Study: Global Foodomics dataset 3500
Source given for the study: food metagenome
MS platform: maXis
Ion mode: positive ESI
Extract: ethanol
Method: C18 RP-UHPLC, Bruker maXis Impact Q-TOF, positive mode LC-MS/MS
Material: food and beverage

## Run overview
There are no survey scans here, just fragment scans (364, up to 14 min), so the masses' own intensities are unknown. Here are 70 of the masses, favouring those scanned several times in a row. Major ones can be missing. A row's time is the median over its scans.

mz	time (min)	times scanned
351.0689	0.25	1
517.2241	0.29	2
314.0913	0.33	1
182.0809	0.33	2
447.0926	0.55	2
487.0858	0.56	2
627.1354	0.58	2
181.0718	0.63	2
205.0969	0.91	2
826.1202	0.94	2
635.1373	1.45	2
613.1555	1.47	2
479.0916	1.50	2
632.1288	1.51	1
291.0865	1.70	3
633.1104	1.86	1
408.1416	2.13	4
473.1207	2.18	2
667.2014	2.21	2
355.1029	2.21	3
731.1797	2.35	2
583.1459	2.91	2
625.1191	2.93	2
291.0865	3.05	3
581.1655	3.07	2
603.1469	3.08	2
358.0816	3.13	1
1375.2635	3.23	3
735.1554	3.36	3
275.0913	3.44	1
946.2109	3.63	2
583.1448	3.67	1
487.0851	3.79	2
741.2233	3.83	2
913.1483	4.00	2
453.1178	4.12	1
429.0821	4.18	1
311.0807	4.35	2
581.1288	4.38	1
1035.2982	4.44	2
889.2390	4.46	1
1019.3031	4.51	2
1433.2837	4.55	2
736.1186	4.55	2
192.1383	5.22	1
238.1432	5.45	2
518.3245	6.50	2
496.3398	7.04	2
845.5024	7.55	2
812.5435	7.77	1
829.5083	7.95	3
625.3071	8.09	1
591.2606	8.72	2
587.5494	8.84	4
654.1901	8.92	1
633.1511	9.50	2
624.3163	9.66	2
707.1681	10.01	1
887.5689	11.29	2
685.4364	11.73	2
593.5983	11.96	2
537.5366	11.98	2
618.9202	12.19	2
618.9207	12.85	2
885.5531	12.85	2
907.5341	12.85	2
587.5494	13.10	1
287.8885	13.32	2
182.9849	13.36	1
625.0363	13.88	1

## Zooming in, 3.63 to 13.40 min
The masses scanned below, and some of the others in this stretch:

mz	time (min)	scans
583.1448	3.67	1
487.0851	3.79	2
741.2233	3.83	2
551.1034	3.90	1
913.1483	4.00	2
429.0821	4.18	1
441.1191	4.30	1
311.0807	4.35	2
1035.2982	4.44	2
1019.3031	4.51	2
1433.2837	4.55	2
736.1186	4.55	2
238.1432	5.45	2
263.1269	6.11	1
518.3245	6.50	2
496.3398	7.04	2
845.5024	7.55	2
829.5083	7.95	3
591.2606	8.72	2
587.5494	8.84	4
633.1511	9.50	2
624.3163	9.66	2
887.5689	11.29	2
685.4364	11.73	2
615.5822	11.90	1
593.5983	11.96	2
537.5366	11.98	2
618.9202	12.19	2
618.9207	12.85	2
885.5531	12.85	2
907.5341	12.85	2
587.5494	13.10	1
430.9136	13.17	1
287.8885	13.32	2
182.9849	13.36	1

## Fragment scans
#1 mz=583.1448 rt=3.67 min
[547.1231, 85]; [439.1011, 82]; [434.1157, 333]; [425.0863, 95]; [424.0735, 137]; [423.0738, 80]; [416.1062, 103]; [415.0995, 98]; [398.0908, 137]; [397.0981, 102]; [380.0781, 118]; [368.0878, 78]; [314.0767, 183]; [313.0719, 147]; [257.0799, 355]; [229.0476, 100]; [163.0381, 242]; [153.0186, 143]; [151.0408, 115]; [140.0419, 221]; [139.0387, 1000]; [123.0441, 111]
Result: Ion formula probably C29H27O13+.
Peaks:
m/z 123.0441 C7H7O2+
m/z 153.0186 C7H5O4+
m/z 163.0381 C9H7O3+
m/z 257.0799 C15H13O4+
m/z 314.0767 C17H14O6+•
m/z 425.0863 C22H17O9+ (C7H10O4 lost)
m/z 434.1157 C28H18O5+•
m/z 439.1011 C23H19O9+ (C6H8O4 lost)
m/z 547.1231 C29H23O11+ (2 H2O lost)

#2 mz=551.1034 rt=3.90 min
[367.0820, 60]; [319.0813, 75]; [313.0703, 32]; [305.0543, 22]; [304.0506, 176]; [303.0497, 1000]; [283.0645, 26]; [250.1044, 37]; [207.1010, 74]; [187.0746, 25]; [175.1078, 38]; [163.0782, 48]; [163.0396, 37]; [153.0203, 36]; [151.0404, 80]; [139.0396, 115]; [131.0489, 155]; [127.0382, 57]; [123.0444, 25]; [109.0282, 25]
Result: Likely Quercetin 3-O-malonylglucoside, O=C(O)CC(=O)OCC1OC(Oc2c(-c3ccc(O)c(O)c3)oc3cc(O)cc(O)c3c2=O)C(O)C(O)C1O or a close isomer (C24H22O15, [M+H]+). Likely class: Flavonoids.
Peaks:
m/z 127.0382 C6H7O3+
m/z 131.0489 C9H7O+
m/z 207.1010 C12H15O3+
m/z 303.0497 C15H11O7+
m/z 319.0813 C16H15O7+
m/z 367.0820 C20H15O7+ (C4H8O8 lost)

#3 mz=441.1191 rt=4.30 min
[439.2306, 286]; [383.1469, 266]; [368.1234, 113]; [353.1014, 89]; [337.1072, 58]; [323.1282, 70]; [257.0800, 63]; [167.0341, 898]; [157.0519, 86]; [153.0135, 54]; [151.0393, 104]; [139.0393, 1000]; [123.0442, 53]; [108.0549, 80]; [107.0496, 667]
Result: By mass alone: 123.0442 C7H7O2+, 107.0496 C7H7O+. Formula candidates: C24H17N4O5+, score 0.11.

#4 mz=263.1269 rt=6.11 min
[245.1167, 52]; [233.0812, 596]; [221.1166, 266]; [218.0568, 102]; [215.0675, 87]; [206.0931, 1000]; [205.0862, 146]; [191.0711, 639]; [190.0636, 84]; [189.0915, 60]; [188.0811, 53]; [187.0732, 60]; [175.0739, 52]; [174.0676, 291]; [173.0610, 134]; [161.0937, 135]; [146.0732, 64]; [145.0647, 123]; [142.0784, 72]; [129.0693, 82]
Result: Likely COc1cc(C(C)=O)c(OC)c2c1OC(C)(C)C=C2 or a close isomer (C15H18O4, [M+H]+). Likely class: Benzopyrans.
Structure candidates for C15H18O4 [M+H]+, most likely first:
COc1cc(C(C)=O)c(OC)c2c1OC(C)(C)C=C2: 0.09
Methylripariochromene A, COc1c(C(C)=O)cc2c(c1OC)OC(C)(C)C=C2: 0.06
other: 0.85
Peaks:
m/z 129.0693 C10H9+ (C5H10O4 lost)
m/z 145.0647 C10H9O+ (C5H10O3 lost)
m/z 174.0676 C11H10O2+•
m/z 189.0915 C12H13O2+ (C3H6O2 lost)
m/z 205.0862 C12H13O3+ (C3H6O lost)
m/z 206.0931 C12H14O3+•
m/z 221.1166 C13H17O3+ (C2H2O lost)
m/z 233.0812 C13H13O4+ (C2H6 lost)
m/z 245.1167 C15H17O3+ (H2O lost)

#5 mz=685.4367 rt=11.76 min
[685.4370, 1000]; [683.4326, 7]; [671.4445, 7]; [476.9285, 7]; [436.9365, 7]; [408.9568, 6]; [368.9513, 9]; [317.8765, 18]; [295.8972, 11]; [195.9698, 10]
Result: Ion formula C42H63NaO4P+; adduct and structure open. Another ion of the same compound would help confirm this.

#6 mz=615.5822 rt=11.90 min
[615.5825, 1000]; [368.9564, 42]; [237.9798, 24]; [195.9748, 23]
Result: Likely inorganic or metal-containing ion. A better scan would help confirm this.

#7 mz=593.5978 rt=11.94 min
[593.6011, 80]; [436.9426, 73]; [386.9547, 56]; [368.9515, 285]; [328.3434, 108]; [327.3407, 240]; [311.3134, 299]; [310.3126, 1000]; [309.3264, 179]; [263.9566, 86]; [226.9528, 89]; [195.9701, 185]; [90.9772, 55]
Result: Ion formula C38H77N2O2+; adduct and structure open. A better scan would help confirm this.

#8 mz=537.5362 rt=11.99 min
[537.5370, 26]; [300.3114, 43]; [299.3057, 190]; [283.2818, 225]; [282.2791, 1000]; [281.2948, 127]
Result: Tentatively N-[2-(hexadecanoylamino)ethyl]hexadecanamide, CCCCCCCCCCCCCCCC(=O)NCCNC(=O)CCCCCCCCCCCCCCC or a related isomer (C34H68N2O2, [M+H]+). Likely class: Fatty Acyls.
Peaks:
m/z 281.2948 C18H37N2+
m/z 282.2791 C18H36NO+
m/z 299.3057 C18H39N2O+
m/z 537.5370 precursor

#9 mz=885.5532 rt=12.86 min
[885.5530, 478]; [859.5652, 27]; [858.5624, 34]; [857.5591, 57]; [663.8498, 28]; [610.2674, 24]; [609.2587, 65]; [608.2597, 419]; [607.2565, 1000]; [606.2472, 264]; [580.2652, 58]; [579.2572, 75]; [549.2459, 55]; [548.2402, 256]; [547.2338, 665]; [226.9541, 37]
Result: Likely formula C55H72N4O6 ([M+H]+, ion C55H73N4O6+).
Peaks:
m/z 547.2338 C33H31N4O4+
m/z 579.2572 C34H35N4O5+
m/z 606.2472 C35H34N4O6+•
m/z 607.2565 C35H35N4O6+
m/z 857.5591 C54H73N4O5+ (CO lost)
m/z 885.5530 precursor

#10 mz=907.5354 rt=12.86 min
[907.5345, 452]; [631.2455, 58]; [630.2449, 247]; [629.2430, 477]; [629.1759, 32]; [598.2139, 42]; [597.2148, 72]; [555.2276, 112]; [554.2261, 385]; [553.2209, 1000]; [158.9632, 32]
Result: Appears at about the same time as scan 9, and together they fit one molecule, C55H72N4O6, as [M+H]+ there and [M+Na]+ here. The ion is then C55H72N4NaO6+.
Structure candidates for C55H72N4O6 [M+Na]+, most likely first:
Pheophytin-b, C=Cc1c(C)c2cc3nc(c4c5[nH]c(cc6nc(cc1[nH]2)C(C=O)=C6CC)c(C)c5C(=O)C4C(=O)OC)C(CCC(=O)OCC=C(C)CCCC(C)CCCC(C)CCCC(C)C)C3C: 0.13
other: 0.87

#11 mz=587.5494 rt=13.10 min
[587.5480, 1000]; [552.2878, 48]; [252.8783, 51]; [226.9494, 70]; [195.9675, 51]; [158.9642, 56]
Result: Likely inorganic or metal-containing ion.

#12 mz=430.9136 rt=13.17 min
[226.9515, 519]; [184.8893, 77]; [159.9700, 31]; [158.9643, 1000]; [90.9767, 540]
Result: Likely salt cluster ion.

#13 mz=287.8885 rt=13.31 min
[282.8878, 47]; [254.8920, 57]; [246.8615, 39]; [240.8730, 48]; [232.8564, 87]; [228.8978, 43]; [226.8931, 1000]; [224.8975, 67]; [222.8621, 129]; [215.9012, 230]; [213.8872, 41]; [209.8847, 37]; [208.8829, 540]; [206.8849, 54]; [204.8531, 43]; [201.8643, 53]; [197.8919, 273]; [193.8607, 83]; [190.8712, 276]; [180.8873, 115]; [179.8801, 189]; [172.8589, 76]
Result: Likely inorganic or metal-containing ion.

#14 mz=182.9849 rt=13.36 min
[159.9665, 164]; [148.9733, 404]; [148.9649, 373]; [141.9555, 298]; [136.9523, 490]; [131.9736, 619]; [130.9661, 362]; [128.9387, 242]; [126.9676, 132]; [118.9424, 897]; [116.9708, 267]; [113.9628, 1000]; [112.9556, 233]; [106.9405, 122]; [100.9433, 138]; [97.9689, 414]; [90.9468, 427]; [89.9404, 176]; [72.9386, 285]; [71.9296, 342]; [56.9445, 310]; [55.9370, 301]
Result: Likely inorganic or metal-containing ion.

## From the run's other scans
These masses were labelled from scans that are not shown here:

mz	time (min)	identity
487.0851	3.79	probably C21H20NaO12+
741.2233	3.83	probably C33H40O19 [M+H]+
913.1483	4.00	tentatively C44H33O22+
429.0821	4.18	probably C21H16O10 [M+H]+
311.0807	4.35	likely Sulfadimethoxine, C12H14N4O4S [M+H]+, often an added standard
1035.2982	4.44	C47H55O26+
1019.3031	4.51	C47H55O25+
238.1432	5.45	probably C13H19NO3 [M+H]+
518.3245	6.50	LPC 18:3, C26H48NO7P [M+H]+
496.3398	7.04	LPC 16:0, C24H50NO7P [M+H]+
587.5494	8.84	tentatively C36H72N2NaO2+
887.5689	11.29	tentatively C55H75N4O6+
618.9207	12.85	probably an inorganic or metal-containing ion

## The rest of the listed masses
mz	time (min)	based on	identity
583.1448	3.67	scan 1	tentatively C29H27O13+
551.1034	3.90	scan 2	likely Quercetin 3-O-malonylglucoside or an isomer, C24H22O15 [M+H]+
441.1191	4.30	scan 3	not assigned
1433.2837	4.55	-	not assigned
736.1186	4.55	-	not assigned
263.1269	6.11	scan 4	likely COc1cc(C(C)=O)c(OC)c2c1OC(C)(C)C=C2 or an isomer, C15H18O4 [M+H]+
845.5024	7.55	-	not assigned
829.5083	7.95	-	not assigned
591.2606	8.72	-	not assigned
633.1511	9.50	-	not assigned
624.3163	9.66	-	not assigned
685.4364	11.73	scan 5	probably C42H63NaO4P+
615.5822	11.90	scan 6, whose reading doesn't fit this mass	not assigned
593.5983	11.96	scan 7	probably C38H77N2O2+
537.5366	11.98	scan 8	tentatively N-[2-(hexadecanoylamino)ethyl]hexadecanamide or an isomer, C34H68N2O2 [M+H]+, usually a lab contaminant
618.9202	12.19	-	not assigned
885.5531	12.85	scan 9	probably C55H72N4O6 [M+H]+
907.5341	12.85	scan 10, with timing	probably [M+Na]+ of the molecule that gives 885.5531 (C55H72N4O6)
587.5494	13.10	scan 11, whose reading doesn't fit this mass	not assigned
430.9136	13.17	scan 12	probably a salt cluster ion
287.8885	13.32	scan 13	probably an inorganic or metal-containing ion
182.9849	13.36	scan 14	probably an inorganic or metal-containing ion

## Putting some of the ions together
- At 12.85 min, 2 masses probably come from one molecule, C55H72N4O6: 885.5531 [M+H]+ and 907.5341 [M+Na]+.